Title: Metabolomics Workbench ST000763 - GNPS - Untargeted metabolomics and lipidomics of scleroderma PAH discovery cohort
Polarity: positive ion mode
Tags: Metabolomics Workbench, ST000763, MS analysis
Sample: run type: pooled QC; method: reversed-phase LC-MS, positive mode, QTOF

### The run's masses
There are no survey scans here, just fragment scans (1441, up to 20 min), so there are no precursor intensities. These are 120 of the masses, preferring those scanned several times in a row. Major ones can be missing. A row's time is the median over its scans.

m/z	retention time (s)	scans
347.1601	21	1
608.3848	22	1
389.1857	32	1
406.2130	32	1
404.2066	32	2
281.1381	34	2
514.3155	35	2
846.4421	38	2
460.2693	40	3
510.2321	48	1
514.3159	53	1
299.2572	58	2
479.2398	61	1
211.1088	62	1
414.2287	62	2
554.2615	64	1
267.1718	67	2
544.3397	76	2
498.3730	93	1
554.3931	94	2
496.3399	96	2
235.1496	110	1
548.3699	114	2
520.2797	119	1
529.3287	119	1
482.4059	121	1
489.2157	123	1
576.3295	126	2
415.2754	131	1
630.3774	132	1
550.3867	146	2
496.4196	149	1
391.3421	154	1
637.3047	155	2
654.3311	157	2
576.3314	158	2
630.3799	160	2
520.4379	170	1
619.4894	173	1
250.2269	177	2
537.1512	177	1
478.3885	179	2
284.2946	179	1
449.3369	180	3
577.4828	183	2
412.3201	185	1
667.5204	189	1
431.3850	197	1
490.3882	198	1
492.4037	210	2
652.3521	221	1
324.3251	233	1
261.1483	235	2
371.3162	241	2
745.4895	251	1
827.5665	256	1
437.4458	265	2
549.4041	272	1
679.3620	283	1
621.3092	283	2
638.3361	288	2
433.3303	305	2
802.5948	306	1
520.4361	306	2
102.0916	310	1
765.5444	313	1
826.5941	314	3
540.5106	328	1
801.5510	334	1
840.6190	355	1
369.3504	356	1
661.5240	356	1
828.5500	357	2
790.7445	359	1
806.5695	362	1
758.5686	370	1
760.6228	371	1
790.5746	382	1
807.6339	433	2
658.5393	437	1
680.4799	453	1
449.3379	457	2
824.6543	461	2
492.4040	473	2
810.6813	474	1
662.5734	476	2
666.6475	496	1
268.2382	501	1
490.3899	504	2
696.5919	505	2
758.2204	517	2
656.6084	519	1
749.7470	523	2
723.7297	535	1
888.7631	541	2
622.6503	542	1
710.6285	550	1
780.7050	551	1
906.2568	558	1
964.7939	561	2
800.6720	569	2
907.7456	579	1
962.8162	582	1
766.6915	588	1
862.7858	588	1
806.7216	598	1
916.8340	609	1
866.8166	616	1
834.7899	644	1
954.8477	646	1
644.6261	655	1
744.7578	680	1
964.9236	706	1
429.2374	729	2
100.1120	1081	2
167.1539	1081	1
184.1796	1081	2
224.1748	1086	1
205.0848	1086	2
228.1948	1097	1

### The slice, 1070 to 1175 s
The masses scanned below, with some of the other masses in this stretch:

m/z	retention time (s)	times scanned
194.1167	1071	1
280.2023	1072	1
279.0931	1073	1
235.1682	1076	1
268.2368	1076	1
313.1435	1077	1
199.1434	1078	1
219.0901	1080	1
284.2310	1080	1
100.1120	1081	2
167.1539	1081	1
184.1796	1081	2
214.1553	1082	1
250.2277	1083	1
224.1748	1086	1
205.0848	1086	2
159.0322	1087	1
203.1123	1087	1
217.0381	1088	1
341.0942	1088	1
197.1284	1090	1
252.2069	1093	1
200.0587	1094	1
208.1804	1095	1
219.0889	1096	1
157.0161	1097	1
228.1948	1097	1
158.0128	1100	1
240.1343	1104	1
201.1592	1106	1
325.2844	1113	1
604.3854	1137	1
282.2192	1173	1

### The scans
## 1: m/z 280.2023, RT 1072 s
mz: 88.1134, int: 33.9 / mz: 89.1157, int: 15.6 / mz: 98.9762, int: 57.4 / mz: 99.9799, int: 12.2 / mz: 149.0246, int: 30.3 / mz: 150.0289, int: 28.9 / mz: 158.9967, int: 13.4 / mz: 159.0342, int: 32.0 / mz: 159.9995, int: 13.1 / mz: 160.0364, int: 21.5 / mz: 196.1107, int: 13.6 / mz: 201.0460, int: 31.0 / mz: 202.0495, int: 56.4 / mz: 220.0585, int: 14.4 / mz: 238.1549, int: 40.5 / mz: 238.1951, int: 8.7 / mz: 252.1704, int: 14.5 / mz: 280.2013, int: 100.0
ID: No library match. Formula: undetermined. Neutral losses: C2H4 to 252.1704, C3H6 to 238.1549. Fragments with one fitting formula: 88.1134 C5H14N+.

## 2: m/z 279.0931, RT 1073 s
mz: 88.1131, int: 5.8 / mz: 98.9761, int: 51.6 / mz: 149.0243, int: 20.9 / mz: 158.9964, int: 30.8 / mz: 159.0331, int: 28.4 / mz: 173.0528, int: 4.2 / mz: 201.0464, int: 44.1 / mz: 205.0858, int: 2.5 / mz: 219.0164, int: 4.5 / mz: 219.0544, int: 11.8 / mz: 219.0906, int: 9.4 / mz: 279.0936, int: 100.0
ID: Ion formula C18H16OP+; adduct and structure open.

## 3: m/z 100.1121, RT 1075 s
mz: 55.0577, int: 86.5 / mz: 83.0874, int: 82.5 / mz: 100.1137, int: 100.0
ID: Ion formula C6H14N+; adduct and structure open.

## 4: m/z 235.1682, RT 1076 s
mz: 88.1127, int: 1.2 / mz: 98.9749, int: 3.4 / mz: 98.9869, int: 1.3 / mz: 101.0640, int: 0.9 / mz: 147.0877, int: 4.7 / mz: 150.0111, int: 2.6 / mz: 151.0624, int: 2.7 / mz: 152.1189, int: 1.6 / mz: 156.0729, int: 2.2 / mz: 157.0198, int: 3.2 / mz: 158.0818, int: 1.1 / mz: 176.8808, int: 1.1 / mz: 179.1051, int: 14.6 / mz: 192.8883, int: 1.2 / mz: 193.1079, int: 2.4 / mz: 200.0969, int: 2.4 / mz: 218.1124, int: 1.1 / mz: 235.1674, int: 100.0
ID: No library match. Formula: undetermined. Neutral losses: C4H8 to 179.1051. Fragments with one fitting formula: 88.1127 C5H14N+.

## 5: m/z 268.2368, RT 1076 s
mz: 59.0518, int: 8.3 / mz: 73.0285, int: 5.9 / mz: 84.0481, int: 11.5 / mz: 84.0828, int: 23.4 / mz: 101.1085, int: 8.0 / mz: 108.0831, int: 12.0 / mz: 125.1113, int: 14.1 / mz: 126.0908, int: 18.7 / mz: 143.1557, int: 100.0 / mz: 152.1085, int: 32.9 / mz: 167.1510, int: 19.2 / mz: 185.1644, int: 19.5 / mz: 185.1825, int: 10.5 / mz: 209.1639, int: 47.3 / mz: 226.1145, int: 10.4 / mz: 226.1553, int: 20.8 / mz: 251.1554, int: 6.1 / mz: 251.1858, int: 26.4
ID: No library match. Formula: undetermined. Neutral losses: C3H9N to 209.1639. Fragments with one fitting formula: 143.1557 C8H19N2+, 101.1085 C5H13N2+.

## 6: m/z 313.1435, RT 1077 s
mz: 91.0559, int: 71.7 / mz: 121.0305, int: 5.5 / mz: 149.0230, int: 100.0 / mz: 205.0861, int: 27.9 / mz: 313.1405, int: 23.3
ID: Likely Benzyl butyl phthalate, CCCCOC(=O)c1ccccc1C(=O)OCc1ccccc1 or a close isomer (C19H20O4, [M+H]+). A better scan would help confirm this. Confidence 0.80.
Peak assignments:
  m/z 313.1405 C19H21O4+ precursor
  m/z 205.0861 C12H13O3+ (loss of C7H8O)
  m/z 149.0230 C8H5O3+ (loss of C11H16O)

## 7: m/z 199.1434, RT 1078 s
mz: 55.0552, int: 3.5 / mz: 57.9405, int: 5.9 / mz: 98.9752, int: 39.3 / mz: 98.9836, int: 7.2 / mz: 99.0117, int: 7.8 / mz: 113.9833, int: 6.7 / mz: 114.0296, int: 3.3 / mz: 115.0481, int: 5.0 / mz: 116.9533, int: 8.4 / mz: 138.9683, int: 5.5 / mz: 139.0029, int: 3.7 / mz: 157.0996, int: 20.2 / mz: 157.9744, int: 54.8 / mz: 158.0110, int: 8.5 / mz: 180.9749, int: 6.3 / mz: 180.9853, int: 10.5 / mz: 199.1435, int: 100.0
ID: Ion formula probably C10H19N2O2+. A better scan would help confirm this.

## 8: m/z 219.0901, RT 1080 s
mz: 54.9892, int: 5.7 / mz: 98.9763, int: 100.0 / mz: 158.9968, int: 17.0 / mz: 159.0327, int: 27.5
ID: Reads as metal adduct ion. Confidence 0.71.

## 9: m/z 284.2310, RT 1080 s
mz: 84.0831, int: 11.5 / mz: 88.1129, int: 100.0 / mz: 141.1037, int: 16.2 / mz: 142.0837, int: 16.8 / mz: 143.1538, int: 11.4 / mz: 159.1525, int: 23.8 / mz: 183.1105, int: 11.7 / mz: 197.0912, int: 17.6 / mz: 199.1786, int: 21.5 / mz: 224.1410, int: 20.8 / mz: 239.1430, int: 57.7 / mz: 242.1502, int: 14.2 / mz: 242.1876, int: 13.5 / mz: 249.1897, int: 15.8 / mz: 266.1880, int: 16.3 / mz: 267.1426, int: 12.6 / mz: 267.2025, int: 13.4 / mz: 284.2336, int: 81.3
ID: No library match. Formula: undetermined. Fragments with one fitting formula: 143.1538 C8H19N2+, 88.1129 C5H14N+.

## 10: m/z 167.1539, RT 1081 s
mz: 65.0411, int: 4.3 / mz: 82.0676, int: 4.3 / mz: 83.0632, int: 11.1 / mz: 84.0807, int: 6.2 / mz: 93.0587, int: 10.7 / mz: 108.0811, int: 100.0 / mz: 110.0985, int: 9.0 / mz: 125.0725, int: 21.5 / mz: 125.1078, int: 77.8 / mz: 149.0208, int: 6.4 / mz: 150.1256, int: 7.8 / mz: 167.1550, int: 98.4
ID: Ion formula probably C10H19N2+. A better scan would help confirm this. Confidence 0.89.
Peak assignments:
  m/z 167.1550 C10H19N2+ precursor
  m/z 125.1078 C7H13N2+ (loss of C3H6)
  m/z 108.0811 C7H10N+ (loss of C3H9N)
  m/z 93.0587 C6H7N+•
  m/z 84.0807 C5H10N+ (loss of C5H9N)

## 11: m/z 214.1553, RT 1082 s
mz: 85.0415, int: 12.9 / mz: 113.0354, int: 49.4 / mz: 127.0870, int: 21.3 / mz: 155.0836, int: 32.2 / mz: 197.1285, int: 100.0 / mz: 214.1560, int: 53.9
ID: Ion C10H20N3O2+, likely [M+H]+ of C10H19N3O2; structure open. Confidence 0.82.
Peak assignments:
  m/z 214.1560 C10H20N3O2+ precursor
  m/z 197.1285 C10H17N2O2+ (loss of NH3)
  m/z 127.0870 C6H11N2O+ (loss of C4H9NO)
  m/z 113.0354 C4H5N2O2+ (loss of C6H15N)

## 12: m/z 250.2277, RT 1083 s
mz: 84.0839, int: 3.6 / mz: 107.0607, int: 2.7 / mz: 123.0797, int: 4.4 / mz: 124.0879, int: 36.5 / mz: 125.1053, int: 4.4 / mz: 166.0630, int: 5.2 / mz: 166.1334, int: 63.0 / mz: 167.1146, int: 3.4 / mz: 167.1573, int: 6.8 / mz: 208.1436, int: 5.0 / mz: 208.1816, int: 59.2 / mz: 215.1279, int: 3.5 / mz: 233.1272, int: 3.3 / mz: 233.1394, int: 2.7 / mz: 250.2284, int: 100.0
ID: Ion C15H28N3+, likely [M+H]+ of C15H27N3; structure open. Confidence 0.85.
Peak assignments:
  m/z 250.2284 C15H28N3+ precursor
  m/z 208.1816 C12H22N3+ (loss of C3H6)
  m/z 166.1334 C9H16N3+ (loss of C6H12)
  m/z 124.0879 C6H10N3+ (loss of C9H18)
  m/z 107.0607 C6H7N2+ (loss of C9H21N)

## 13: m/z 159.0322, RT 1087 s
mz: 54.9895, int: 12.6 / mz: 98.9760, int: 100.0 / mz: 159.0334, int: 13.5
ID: Reads as inorganic or metal-containing ion. A better scan would help confirm this. Confidence 0.69.

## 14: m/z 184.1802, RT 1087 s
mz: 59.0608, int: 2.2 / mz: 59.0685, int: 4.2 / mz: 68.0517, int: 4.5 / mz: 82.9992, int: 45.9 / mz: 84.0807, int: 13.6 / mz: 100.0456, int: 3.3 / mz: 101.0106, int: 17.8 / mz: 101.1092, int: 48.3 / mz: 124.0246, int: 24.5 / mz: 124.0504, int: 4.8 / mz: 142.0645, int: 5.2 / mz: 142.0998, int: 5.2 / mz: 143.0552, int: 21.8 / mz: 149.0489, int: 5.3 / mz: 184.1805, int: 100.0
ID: Ion formula probably C10H22N3+. A better scan would help confirm this.

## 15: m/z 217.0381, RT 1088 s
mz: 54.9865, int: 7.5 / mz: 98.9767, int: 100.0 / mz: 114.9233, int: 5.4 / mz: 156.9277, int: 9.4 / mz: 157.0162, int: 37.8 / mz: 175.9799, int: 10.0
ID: Reads as inorganic or metal-containing ion. Confidence 0.80.

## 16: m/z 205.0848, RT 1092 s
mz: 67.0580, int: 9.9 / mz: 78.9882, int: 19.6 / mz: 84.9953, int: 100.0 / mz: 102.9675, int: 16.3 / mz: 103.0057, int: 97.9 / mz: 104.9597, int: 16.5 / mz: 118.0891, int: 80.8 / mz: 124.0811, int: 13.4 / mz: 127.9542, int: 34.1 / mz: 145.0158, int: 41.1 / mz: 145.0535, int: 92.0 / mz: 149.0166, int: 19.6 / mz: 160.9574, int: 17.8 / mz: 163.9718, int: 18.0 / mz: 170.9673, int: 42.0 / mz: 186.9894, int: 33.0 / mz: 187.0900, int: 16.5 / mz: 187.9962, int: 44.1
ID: Likely calcium adduct ion: CaC6H17N2O3+. A better scan would help confirm this. Confidence 0.72.

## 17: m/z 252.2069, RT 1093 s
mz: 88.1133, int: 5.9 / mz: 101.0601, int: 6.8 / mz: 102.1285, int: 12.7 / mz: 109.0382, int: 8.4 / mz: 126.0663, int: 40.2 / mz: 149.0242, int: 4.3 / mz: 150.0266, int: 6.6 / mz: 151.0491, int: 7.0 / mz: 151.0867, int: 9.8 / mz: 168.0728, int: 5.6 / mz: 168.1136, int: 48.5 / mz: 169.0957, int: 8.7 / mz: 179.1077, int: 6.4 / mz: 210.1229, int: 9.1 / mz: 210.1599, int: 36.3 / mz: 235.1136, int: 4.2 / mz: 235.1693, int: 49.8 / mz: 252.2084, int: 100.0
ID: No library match. Candidate ion formulas, none certain: C14H26N3O+, score 0.41. Neutral losses: C3H6 to 210.1599. Fragments with one fitting formula: 102.1285 C6H16N+, 88.1133 C5H14N+.

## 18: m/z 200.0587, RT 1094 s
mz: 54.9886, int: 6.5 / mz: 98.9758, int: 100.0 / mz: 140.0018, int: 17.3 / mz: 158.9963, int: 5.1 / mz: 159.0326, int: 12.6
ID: Likely calcium adduct ion: CaC7H14NO3+. Confidence 0.58.

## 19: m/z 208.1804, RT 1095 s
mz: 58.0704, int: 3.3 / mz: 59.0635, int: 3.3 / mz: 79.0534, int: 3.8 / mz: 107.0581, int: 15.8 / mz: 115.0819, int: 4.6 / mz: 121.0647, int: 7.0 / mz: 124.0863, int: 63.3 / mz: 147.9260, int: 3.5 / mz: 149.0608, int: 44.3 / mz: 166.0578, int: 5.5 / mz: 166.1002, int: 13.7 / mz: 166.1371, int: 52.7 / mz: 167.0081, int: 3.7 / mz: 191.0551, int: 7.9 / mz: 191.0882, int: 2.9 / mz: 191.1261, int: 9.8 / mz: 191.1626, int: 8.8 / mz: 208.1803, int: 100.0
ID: Ion formula probably C12H22N3+. A better scan would help confirm this.

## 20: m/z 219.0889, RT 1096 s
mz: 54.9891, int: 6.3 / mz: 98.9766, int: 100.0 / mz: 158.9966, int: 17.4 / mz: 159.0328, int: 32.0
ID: Reads as metal adduct ion. Confidence 0.71.

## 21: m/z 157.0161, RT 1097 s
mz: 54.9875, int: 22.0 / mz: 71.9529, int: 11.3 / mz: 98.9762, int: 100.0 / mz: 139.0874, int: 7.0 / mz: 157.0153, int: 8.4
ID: Reads as inorganic or metal-containing ion. Confidence 0.80.

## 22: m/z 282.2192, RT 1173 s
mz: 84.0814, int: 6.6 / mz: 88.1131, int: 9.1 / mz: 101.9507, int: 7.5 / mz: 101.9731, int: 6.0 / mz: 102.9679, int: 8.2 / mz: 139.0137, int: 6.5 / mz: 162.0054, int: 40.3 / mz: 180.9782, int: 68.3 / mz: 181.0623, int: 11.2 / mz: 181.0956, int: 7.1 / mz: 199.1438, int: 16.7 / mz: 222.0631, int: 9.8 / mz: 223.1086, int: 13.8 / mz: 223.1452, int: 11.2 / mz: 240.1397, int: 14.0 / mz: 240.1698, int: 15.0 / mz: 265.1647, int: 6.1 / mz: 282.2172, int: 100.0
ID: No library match. Formula: undetermined. Neutral losses: C3H9N to 223.1452. Fragments with one fitting formula: 88.1131 C5H14N+, 84.0814 C5H10N+.

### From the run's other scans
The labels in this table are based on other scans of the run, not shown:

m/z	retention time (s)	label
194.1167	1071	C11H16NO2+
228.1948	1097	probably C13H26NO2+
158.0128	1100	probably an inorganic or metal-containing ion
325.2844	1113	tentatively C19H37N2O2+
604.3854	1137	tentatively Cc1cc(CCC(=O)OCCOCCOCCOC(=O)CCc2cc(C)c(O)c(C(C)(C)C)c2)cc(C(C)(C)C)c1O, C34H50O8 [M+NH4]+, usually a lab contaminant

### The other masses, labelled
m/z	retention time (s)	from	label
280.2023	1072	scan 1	unknown
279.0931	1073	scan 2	probably C18H16OP+
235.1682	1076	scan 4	unknown
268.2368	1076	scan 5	unknown
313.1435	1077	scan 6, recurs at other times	likely Benzyl butyl phthalate or an isomer, C19H20O4 [M+H]+, usually a lab contaminant (perhaps background, or a peak's tail)
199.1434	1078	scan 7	tentatively C10H19N2O2+
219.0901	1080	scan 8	probably a metal adduct ion
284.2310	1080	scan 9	unknown
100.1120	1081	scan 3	probably C6H14N+
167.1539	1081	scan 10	tentatively C10H19N2+
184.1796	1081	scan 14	tentatively C10H22N3+
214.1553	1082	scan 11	probably C10H19N3O2 [M+H]+
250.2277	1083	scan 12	probably C15H27N3 [M+H]+
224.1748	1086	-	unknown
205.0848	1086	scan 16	probably a calcium adduct ion
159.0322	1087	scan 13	probably an inorganic or metal-containing ion
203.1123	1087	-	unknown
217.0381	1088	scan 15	probably an inorganic or metal-containing ion
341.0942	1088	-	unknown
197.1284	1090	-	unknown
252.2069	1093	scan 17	unknown
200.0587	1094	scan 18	probably a calcium adduct ion
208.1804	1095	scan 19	tentatively C12H22N3+
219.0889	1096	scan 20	probably a metal adduct ion
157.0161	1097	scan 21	probably an inorganic or metal-containing ion
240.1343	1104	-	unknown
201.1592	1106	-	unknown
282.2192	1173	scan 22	unknown